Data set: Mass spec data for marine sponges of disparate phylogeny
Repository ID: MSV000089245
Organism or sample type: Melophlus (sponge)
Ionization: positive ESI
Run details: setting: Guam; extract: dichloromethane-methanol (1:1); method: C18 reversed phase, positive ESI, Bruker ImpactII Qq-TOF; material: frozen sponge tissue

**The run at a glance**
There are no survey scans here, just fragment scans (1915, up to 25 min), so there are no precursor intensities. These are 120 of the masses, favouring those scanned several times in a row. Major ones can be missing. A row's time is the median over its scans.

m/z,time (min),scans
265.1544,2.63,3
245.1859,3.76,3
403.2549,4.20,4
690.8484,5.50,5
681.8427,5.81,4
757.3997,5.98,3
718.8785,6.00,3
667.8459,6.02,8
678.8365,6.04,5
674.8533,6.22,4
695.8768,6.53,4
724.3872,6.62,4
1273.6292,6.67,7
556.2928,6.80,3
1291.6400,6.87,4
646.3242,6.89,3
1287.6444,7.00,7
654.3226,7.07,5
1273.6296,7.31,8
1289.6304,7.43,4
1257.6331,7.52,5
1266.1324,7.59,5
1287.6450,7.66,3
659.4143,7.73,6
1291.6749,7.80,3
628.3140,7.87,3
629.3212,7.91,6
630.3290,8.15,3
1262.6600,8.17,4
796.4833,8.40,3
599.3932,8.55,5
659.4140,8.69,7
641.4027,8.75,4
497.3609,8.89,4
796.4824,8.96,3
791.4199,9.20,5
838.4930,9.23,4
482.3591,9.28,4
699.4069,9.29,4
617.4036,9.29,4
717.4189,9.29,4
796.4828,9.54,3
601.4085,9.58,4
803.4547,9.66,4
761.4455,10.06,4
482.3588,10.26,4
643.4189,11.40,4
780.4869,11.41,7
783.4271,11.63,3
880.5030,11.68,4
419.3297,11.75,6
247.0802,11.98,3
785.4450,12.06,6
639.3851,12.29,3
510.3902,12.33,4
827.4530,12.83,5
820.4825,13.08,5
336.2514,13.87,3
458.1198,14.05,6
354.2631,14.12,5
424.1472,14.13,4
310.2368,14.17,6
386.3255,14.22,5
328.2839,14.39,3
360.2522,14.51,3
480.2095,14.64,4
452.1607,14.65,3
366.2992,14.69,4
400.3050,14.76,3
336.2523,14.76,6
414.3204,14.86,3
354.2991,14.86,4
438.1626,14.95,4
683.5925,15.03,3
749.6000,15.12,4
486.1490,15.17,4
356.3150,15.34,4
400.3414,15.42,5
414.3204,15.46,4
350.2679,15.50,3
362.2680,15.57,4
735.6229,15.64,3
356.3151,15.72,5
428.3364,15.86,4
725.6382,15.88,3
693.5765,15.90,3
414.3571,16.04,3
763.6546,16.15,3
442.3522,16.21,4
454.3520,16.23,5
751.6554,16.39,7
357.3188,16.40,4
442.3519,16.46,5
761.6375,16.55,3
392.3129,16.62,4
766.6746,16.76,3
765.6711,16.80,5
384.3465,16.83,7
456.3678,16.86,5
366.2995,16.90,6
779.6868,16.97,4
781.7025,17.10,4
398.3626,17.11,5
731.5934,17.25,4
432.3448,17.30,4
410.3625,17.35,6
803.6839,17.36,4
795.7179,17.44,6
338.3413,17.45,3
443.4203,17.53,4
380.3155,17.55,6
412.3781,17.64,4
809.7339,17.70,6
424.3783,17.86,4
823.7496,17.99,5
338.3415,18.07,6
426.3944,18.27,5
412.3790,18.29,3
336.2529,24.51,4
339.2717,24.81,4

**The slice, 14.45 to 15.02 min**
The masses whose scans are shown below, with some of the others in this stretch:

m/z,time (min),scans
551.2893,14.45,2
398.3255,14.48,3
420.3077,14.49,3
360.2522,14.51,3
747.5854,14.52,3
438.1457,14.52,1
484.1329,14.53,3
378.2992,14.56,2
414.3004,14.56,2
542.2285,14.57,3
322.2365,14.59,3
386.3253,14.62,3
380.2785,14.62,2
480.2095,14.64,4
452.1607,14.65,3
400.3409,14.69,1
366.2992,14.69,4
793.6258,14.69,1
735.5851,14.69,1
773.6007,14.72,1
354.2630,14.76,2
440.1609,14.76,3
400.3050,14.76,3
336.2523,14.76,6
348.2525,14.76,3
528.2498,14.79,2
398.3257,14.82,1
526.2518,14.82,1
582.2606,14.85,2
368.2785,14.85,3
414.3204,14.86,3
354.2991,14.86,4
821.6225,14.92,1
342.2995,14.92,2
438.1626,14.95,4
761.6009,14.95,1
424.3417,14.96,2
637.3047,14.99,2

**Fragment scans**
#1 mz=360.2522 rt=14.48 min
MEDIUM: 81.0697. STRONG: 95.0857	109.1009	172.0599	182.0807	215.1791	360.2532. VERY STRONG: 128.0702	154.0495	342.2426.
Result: Ion C22H34NO3+, likely [M+H]+ of C22H33NO3; structure open. Confidence 0.93.
Annotated peaks:
- 360.2532: precursor
- 342.2426: C22H32NO2+ (loss of H2O)
- 215.1791: C16H23+ (loss of C6H11NO3)
- 182.0807: C9H12NO3+ (loss of C13H22)
- 154.0495: C7H8NO3+
- 128.0702: C6H10NO2+
- 109.1009: C8H13+
- 95.0857: C7H11+
- 81.0697: C6H9+

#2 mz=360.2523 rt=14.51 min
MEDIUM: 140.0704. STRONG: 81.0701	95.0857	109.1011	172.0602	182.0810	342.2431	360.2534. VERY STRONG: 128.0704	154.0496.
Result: Ion C22H34NO3+, likely [M+H]+ of C22H33NO3; structure open. Confidence 0.93.
Annotated peaks:
- 360.2534: precursor
- 342.2431: C22H32NO2+ (loss of H2O)
- 182.0810: C9H12NO3+ (loss of C13H22)
- 154.0496: C7H8NO3+
- 140.0704: C7H10NO2+
- 128.0704: C6H10NO2+
- 109.1011: C8H13+
- 95.0857: C7H11+
- 81.0701: C6H9+

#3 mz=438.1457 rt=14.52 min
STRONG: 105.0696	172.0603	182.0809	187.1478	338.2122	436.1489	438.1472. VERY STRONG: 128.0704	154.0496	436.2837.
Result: Small ions: 154.0496 C7H8NO3+, 128.0704 C6H10NO2+, 105.0696 C8H9+. No confident formula. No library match.

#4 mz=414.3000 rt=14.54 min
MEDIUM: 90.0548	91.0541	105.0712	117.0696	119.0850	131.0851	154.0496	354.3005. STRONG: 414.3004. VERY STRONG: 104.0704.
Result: Best ion formula, uncertain: C26H40NO3+. A better scan would help confirm this. Confidence 0.85.
Annotated peaks:
- 414.3004: precursor
- 154.0496: C7H8NO3+
- 131.0851: C10H11+
- 119.0850: C9H11+
- 117.0696: C9H9+
- 104.0704: C4H10NO2+
- 91.0541: C7H7+
- 90.0548: C3H8NO2+

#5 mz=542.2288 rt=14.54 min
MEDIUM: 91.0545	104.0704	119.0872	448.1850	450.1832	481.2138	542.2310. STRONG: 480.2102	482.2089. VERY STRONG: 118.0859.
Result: Mass differences fit C2H4O2 to 482.2089. Small ions: 118.0859 C5H12NO2+, 104.0704 C4H10NO2+, 91.0545 C7H7+. Formula candidates: C29H37NO7P+, score 0.12. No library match.

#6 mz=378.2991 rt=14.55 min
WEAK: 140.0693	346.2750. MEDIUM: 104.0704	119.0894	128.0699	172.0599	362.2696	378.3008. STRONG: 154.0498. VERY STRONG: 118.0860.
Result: Ion formula C23H40NO3+; adduct and structure open. Confidence 0.99.
Annotated peaks:
- 378.3008: precursor
- 362.2696: C22H36NO3+ (loss of CH4)
- 154.0498: C7H8NO3+
- 140.0693: C7H10NO2+
- 128.0699: C6H10NO2+
- 118.0860: C5H12NO2+
- 104.0704: C4H10NO2+

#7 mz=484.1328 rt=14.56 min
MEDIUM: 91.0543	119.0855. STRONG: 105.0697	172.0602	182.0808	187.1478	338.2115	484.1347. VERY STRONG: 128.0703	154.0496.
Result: Small ions: 154.0496 C7H8NO3+, 128.0703 C6H10NO2+, 119.0855 C9H11+, 105.0697 C8H9+, 91.0543 C7H7+. Often a marker: 91.0543 (benzyl or tropylium); isomers are possible. Formula candidates: C23H22N3O9+, score 0.20. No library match.

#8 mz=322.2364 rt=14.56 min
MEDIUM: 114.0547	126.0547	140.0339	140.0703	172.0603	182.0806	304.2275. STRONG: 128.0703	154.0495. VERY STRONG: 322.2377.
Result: Ion C19H32NO3+, likely [M+H]+ of C19H31NO3; structure open. Confidence 0.75.
Annotated peaks:
- 322.2377: precursor
- 304.2275: C19H30NO2+ (loss of H2O)
- 182.0806: C9H12NO3+ (loss of C10H20)
- 154.0495: C7H8NO3+ (loss of C12H24)
- 140.0703: C7H10NO2+ (loss of C12H22O)
- 140.0339: C6H6NO3+ (loss of C13H26)
- 128.0703: C6H10NO2+ (loss of C13H22O)
- 126.0547: C6H8NO2+ (loss of C13H24O)
- 114.0547: C5H8NO2+

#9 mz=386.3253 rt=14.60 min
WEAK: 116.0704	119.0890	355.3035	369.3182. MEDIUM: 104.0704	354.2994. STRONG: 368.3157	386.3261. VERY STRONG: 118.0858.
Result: Ion formula C22H44NO4+; adduct and structure open. Confidence 1.00.
Annotated peaks:
- 386.3261: precursor
- 368.3157: C22H42NO3+ (loss of H2O)
- 354.2994: C21H40NO3+ (loss of CH4O)
- 118.0858: C5H12NO2+
- 104.0704: C4H10NO2+

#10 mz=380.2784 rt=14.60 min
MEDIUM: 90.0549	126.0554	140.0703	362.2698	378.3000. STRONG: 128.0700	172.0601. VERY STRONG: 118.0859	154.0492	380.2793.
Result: Ion C22H38NO4+, likely [M+H]+ of C22H37NO4; structure open. Confidence 0.84.
Annotated peaks:
- 380.2793: precursor
- 362.2698: C22H36NO3+ (loss of H2O)
- 172.0601: C7H10NO4+
- 154.0492: C7H8NO3+
- 140.0703: C7H10NO2+
- 128.0700: C6H10NO2+
- 126.0554: C6H8NO2+
- 118.0859: C5H12NO2+
- 90.0549: C3H8NO2+

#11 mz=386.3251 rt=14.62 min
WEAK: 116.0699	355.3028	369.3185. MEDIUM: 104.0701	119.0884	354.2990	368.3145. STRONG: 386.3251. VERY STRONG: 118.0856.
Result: Ion formula C22H44NO4+; adduct and structure open. Confidence 1.00. Likely class: Carboxylic acids and derivatives.
Annotated peaks:
- 386.3251: precursor
- 368.3145: C22H42NO3+ (loss of H2O)
- 354.2990: C21H40NO3+ (loss of CH4O)
- 118.0856: C5H12NO2+
- 104.0701: C4H10NO2+

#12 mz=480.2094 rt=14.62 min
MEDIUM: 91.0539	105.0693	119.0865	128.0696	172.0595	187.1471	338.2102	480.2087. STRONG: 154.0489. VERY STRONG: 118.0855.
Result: Small ions: 118.0855 C5H12NO2+, 105.0693 C8H9+, 91.0539 C7H7+. No confident formula. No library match.

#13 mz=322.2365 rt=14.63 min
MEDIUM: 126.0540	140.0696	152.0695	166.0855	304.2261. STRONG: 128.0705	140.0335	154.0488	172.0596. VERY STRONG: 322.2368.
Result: Ion C19H32NO3+, likely [M+H]+ of C19H31NO3; structure open. Confidence 0.75.
Annotated peaks:
- 322.2368: precursor
- 304.2261: C19H30NO2+ (loss of H2O)
- 166.0855: C9H12NO2+ (loss of C10H20O)
- 154.0488: C7H8NO3+ (loss of C12H24)
- 152.0695: C8H10NO2+ (loss of C11H22O)
- 140.0696: C7H10NO2+ (loss of C12H22O)
- 140.0335: C6H6NO3+ (loss of C13H26)
- 128.0705: C6H10NO2+ (loss of C13H22O)
- 126.0540: C6H8NO2+ (loss of C13H24O)

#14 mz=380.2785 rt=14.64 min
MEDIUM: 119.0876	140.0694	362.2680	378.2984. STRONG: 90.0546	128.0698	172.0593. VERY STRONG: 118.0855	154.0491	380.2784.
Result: Ion C22H38NO4+, likely [M+H]+ of C22H37NO4; structure open. Confidence 0.91.
Annotated peaks:
- 380.2784: precursor
- 362.2680: C22H36NO3+ (loss of H2O)
- 172.0593: C7H10NO4+
- 154.0491: C7H8NO3+
- 140.0694: C7H10NO2+
- 128.0698: C6H10NO2+
- 118.0855: C5H12NO2+
- 90.0546: C3H8NO2+

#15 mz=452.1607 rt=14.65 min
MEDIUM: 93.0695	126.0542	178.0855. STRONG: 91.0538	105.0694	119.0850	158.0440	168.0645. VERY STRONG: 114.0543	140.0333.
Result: Small ions: 140.0333 C6H6NO3+, 119.0850 C9H11+, 114.0543 C5H8NO2+, 105.0694 C8H9+, 93.0695 C7H9+, 91.0538 C7H7+. Often a marker: 91.0538 (benzyl or tropylium); isomers are possible. Formula candidates: C25H27NO5P+, score 0.32. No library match.

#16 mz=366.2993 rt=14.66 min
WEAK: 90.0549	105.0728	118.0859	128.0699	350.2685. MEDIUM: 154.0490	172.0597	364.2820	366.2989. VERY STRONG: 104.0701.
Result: Ion formula C22H40NO3+; adduct and structure open. Confidence 1.00.
Annotated peaks:
- 366.2989: precursor
- 350.2685: C21H36NO3+ (loss of CH4)
- 154.0490: C7H8NO3+
- 128.0699: C6H10NO2+
- 118.0859: C5H12NO2+
- 104.0701: C4H10NO2+

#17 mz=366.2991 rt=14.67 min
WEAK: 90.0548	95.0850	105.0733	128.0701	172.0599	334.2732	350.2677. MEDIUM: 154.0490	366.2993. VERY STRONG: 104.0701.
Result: Ion formula C22H40NO3+; adduct and structure open. Confidence 1.00. Likely class: Carboxylic acids and derivatives.
Annotated peaks:
- 366.2993: precursor
- 350.2677: C21H36NO3+ (loss of CH4)
- 154.0490: C7H8NO3+
- 104.0701: C4H10NO2+

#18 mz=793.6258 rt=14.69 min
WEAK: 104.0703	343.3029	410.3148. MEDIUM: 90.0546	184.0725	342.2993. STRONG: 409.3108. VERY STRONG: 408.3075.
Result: Best ion formula, uncertain: C44H86N2NaO8+. This ion alone may not settle the call. Confidence 0.72.
Annotated peaks:
- 342.2993: C20H40NO3+
- 90.0546: C3H8NO2+

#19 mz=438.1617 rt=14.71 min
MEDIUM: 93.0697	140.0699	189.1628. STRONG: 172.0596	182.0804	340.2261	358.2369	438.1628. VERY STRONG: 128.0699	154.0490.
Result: Small ions: 93.0697 C7H9+. No confident formula. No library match.

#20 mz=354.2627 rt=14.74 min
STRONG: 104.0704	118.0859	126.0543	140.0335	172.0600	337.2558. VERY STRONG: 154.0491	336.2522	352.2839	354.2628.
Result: Ion C20H36NO4+, likely [M+H]+ of C20H35NO4; structure open. Confidence 0.95.
Annotated peaks:
- 354.2628: precursor
- 336.2522: C20H34NO3+ (loss of H2O)
- 172.0600: C7H10NO4+ (loss of C13H26)
- 154.0491: C7H8NO3+
- 140.0335: C6H6NO3+
- 126.0543: C6H8NO2+
- 118.0859: C5H12NO2+
- 104.0704: C4H10NO2+

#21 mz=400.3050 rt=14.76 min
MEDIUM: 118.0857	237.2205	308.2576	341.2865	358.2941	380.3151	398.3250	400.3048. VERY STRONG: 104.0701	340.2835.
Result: [M+H]+ of C22H41NO5; a weak lead is 2-(octadecanoylamino)butanedioic acid, CCCCCCCCCCCCCCCCCC(=O)NC(CC(=O)O)C(=O)O or something close to it. Confidence 0.52.
Annotated peaks:
- 400.3048: precursor
- 358.2941: C20H40NO4+ (loss of C2H2O)
- 340.2835: C20H38NO3+ (loss of C2H4O2)
- 308.2576: C19H34NO2+ (loss of C3H8O3)
- 237.2205: C16H29O+ (loss of C6H13NO4)
- 118.0857: C5H12NO2+
- 104.0701: C4H10NO2+

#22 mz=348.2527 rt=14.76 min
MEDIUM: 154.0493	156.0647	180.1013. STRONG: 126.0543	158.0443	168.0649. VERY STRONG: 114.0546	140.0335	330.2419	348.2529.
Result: Ion formula C21H34NO3+; adduct and structure open. Confidence 1.00.
Annotated peaks:
- 348.2529: precursor
- 330.2419: C21H32NO2+ (loss of H2O)
- 180.1013: C10H14NO2+ (loss of C11H20O)
- 168.0649: C8H10NO3+ (loss of C13H24)
- 156.0647: C7H10NO3+ (loss of C14H24)
- 154.0493: C7H8NO3+ (loss of C14H26)
- 140.0335: C6H6NO3+
- 126.0543: C6H8NO2+
- 114.0546: C5H8NO2+

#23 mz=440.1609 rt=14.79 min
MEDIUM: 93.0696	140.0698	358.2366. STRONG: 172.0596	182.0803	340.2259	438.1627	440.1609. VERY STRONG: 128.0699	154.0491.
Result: Small ions: 93.0696 C7H9+. No confident formula. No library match.

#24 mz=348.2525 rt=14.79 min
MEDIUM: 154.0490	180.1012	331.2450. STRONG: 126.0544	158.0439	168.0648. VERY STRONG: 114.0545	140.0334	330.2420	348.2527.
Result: Ion formula C21H34NO3+; adduct and structure open. Confidence 1.00.
Annotated peaks:
- 348.2527: precursor
- 330.2420: C21H32NO2+ (loss of H2O)
- 180.1012: C10H14NO2+ (loss of C11H20O)
- 168.0648: C8H10NO3+ (loss of C13H24)
- 154.0490: C7H8NO3+ (loss of C14H26)
- 140.0334: C6H6NO3+
- 126.0544: C6H8NO2+
- 114.0545: C5H8NO2+

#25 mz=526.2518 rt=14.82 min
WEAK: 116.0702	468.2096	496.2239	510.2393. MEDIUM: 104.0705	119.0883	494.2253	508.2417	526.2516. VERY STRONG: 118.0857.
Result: Small ions: 118.0857 C5H12NO2+, 104.0705 C4H10NO2+. Formula candidates: C28H36N3O7+, score 0.14; C32H36N3O2S+, score 0.10. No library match.

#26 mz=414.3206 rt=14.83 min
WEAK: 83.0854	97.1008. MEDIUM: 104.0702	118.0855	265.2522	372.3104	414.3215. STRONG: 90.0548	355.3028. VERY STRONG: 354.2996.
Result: Ion C23H44NO5+, likely [M+H]+ of C23H43NO5; structure open. Confidence 0.92. Likely class: Carboxylic acids and derivatives.
Annotated peaks:
- 414.3215: precursor
- 372.3104: C21H42NO4+ (loss of C2H2O)
- 354.2996: C21H40NO3+ (loss of C2H4O2)
- 265.2522: C18H33O+ (loss of C5H11NO4)
- 118.0855: C5H12NO2+
- 104.0702: C4H10NO2+
- 97.1008: C7H13+
- 90.0548: C3H8NO2+
- 83.0854: C6H11+
Candidates for C23H43NO5 [M+H]+, with the chance of each:
- 0.12 CCCCCCCCCCCCCCCC(CC(=O)NC(C)C(=O)O)OC(C)=O (in silico)
- 0.88 other

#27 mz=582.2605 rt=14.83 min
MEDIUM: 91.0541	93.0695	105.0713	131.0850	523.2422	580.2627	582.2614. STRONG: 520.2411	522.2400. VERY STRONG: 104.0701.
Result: Mass differences fit C2H4O2 to 522.2400. Small ions: 131.0850 C10H11+, 104.0701 C4H10NO2+, 93.0695 C7H9+, 91.0541 C7H7+. No confident formula. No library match.

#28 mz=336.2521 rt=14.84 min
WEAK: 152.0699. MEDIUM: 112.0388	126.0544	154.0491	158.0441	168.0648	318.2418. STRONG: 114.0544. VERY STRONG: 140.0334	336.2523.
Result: Appears at about the same time as scan 20, and the two masses fit one molecule, C20H35NO4, as [M+H]+ there and [M+H-H2O]+ here. So this ion is probably C20H34NO3+.
Annotated peaks:
- 336.2523: precursor
- 318.2418: C20H32NO2+ (loss of H2O)
- 168.0648: C8H10NO3+ (loss of C12H24)
- 154.0491: C7H8NO3+ (loss of C13H26)
- 152.0699: C8H10NO2+ (loss of C12H24O)
- 140.0334: C6H6NO3+ (loss of C14H28)
- 126.0544: C6H8NO2+
- 114.0544: C5H8NO2+
- 112.0388: C5H6NO2+

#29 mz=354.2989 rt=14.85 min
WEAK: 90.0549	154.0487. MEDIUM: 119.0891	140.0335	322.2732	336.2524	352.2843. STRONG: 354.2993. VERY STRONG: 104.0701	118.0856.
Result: Tentatively the lipid FA 18:1 amide of alanine (C21H39NO3, [M+H]+). Confidence 0.58.
Annotated peaks:
- 354.2993: precursor
- 322.2732: C20H36NO2+ (loss of CH4O)
- 118.0856: C5H12NO2+
- 104.0701: C4H10NO2+
- 90.0549: C3H8NO2+

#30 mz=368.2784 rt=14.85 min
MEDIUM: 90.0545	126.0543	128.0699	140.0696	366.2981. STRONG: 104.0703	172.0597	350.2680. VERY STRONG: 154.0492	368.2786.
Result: Ion formula C21H38NO4+; adduct and structure open. Confidence 1.00.
Annotated peaks:
- 368.2786: precursor
- 350.2680: C21H36NO3+ (loss of H2O)
- 172.0597: C7H10NO4+ (loss of C14H28)
- 154.0492: C7H8NO3+
- 140.0696: C7H10NO2+
- 128.0699: C6H10NO2+
- 126.0543: C6H8NO2+
- 104.0703: C4H10NO2+
- 90.0545: C3H8NO2+

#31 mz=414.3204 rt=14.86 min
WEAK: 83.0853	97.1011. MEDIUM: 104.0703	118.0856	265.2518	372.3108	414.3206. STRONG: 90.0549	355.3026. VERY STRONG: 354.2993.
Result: Ion C23H44NO5+, likely [M+H]+ of C23H43NO5; structure open. Confidence 0.92. Likely class: Carboxylic acids and derivatives.
Annotated peaks:
- 414.3206: precursor
- 372.3108: C21H42NO4+ (loss of C2H2O)
- 354.2993: C21H40NO3+ (loss of C2H4O2)
- 265.2518: C18H33O+ (loss of C5H11NO4)
- 118.0856: C5H12NO2+
- 104.0703: C4H10NO2+
- 97.1011: C7H13+
- 90.0549: C3H8NO2+
Candidates for C23H43NO5 [M+H]+, with the chance of each:
- 0.12 CCCCCCCCCCCCCCCC(CC(=O)NC(C)C(=O)O)OC(C)=O (in silico)
- 0.88 other

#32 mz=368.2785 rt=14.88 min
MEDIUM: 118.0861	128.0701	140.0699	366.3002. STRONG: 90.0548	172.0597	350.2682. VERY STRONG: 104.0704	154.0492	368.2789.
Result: Ion formula C21H38NO4+; adduct and structure open. Confidence 1.00.
Annotated peaks:
- 368.2789: precursor
- 350.2682: C21H36NO3+ (loss of H2O)
- 172.0597: C7H10NO4+ (loss of C14H28)
- 154.0492: C7H8NO3+
- 140.0699: C7H10NO2+
- 128.0701: C6H10NO2+
- 118.0861: C5H12NO2+
- 104.0704: C4H10NO2+
- 90.0548: C3H8NO2+

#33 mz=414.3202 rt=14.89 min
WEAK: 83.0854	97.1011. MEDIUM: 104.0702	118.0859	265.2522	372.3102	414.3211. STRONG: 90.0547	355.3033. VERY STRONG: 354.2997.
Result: Ion C23H44NO5+, likely [M+H]+ of C23H43NO5; structure open. Confidence 0.92. Likely class: Carboxylic acids and derivatives.
Annotated peaks:
- 414.3211: precursor
- 372.3102: C21H42NO4+ (loss of C2H2O)
- 354.2997: C21H40NO3+ (loss of C2H4O2)
- 265.2522: C18H33O+ (loss of C5H11NO4)
- 118.0859: C5H12NO2+
- 104.0702: C4H10NO2+
- 90.0547: C3H8NO2+
- 83.0854: C6H11+
Candidates for C23H43NO5 [M+H]+, with the chance of each:
- 0.12 CCCCCCCCCCCCCCCC(CC(=O)NC(C)C(=O)O)OC(C)=O (in silico)
- 0.88 other

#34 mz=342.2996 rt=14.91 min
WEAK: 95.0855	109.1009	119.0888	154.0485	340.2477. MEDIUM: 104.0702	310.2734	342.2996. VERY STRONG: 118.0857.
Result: Ion C20H40NO3+, likely [M+H]+ of C20H39NO3; structure open. Confidence 0.99. Likely class: Carboxylic acids and derivatives.
Annotated peaks:
- 342.2996: precursor
- 310.2734: C19H36NO2+ (loss of CH4O)
- 118.0857: C5H12NO2+
- 104.0702: C4H10NO2+

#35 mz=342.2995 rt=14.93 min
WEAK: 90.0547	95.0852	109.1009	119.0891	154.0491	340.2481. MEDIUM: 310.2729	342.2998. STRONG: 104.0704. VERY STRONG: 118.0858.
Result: Ion C20H40NO3+, likely [M+H]+ of C20H39NO3; structure open. Confidence 0.98.
Annotated peaks:
- 342.2998: precursor
- 310.2729: C19H36NO2+ (loss of CH4O)
- 118.0858: C5H12NO2+
- 104.0704: C4H10NO2+

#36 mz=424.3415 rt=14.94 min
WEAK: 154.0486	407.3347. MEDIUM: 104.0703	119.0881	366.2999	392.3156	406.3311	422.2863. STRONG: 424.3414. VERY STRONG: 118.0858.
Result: Ion formula C25H46NO4+; adduct and structure open. Confidence 0.99.
Annotated peaks:
- 424.3414: precursor
- 406.3311: C25H44NO3+ (loss of H2O)
- 392.3156: C24H42NO3+ (loss of CH4O)
- 366.2999: C22H40NO3+ (loss of C3H6O)
- 154.0486: C7H8NO3+
- 118.0858: C5H12NO2+
- 104.0703: C4H10NO2+

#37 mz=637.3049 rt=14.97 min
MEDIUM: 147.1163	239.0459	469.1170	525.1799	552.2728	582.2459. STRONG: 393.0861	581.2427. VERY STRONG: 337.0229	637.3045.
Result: Best ion formula, uncertain: C33H51O8P2+. Confidence 0.58.
Annotated peaks:
- 637.3045: precursor
- 581.2427: C29H43O8P2+ (loss of C4H8)
- 525.1799: C25H35O8P2+ (loss of C8H16)
- 469.1170: C21H27O8P2+ (loss of C12H24)
- 393.0861: C15H23O8P2+
- 337.0229: C11H15O8P2+
- 239.0459: C11H12O4P+
- 147.1163: C11H15+
Candidates for C33H50O8P2 [M+H]+, with the chance of each:
- 0.47 CC(C)(C)c1ccc(OP2(=O)OCC3(CO2)COP(=O)(Oc2ccc(C(C)(C)C)cc2C(C)(C)C)OC3)c(C(C)(C)C)c1
- 0.53 other

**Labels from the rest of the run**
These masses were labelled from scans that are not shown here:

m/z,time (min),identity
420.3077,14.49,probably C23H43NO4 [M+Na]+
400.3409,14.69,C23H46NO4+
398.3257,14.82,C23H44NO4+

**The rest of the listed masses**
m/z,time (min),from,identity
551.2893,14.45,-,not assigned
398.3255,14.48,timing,probably [M+H]+ of the molecule that gives 420.3077 (C23H43NO4)
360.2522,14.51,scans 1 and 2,probably C22H33NO3 [M+H]+
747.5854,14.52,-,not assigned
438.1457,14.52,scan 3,not assigned
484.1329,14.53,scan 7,not assigned
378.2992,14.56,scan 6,C23H40NO3+
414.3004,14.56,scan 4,tentatively C26H40NO3+
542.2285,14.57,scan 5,not assigned
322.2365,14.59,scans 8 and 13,probably C19H31NO3 [M+H]+
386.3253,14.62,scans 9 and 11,C22H44NO4+
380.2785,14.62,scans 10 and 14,probably C22H37NO4 [M+H]+
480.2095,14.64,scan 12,not assigned
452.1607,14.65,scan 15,not assigned
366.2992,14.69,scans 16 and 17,C22H40NO3+
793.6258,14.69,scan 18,tentatively C44H86N2NaO8+
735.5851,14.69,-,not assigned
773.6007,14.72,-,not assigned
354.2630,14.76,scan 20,probably C20H35NO4 [M+H]+
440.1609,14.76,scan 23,not assigned
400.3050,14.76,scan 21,"tentatively 2-(octadecanoylamino)butanedioic acid or an isomer, C22H41NO5 [M+H]+"
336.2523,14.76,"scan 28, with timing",probably [M+H-H2O]+ of the molecule that gives 354.2630 (C20H35NO4)
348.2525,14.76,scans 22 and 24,C21H34NO3+
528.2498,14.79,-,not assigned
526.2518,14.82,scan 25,not assigned
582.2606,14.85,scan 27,not assigned
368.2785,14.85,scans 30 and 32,C21H38NO4+
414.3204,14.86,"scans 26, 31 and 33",probably C23H43NO5 [M+H]+
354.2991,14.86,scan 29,"tentatively FA 18:1 amide of alanine, C21H39NO3 [M+H]+"
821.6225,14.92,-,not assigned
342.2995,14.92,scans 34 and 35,probably C20H39NO3 [M+H]+
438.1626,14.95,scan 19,not assigned
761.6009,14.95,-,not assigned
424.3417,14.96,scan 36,C25H46NO4+
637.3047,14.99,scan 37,tentatively C33H51O8P2+

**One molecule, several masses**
- At 14.49 min, 2 masses probably come from one molecule, C23H43NO4: 420.3077 [M+Na]+ and 398.3255 [M+H]+.
- At 14.76 min, 2 masses probably come from one molecule, C20H35NO4: 354.2630 [M+H]+ and 336.2523 [M+H-H2O]+.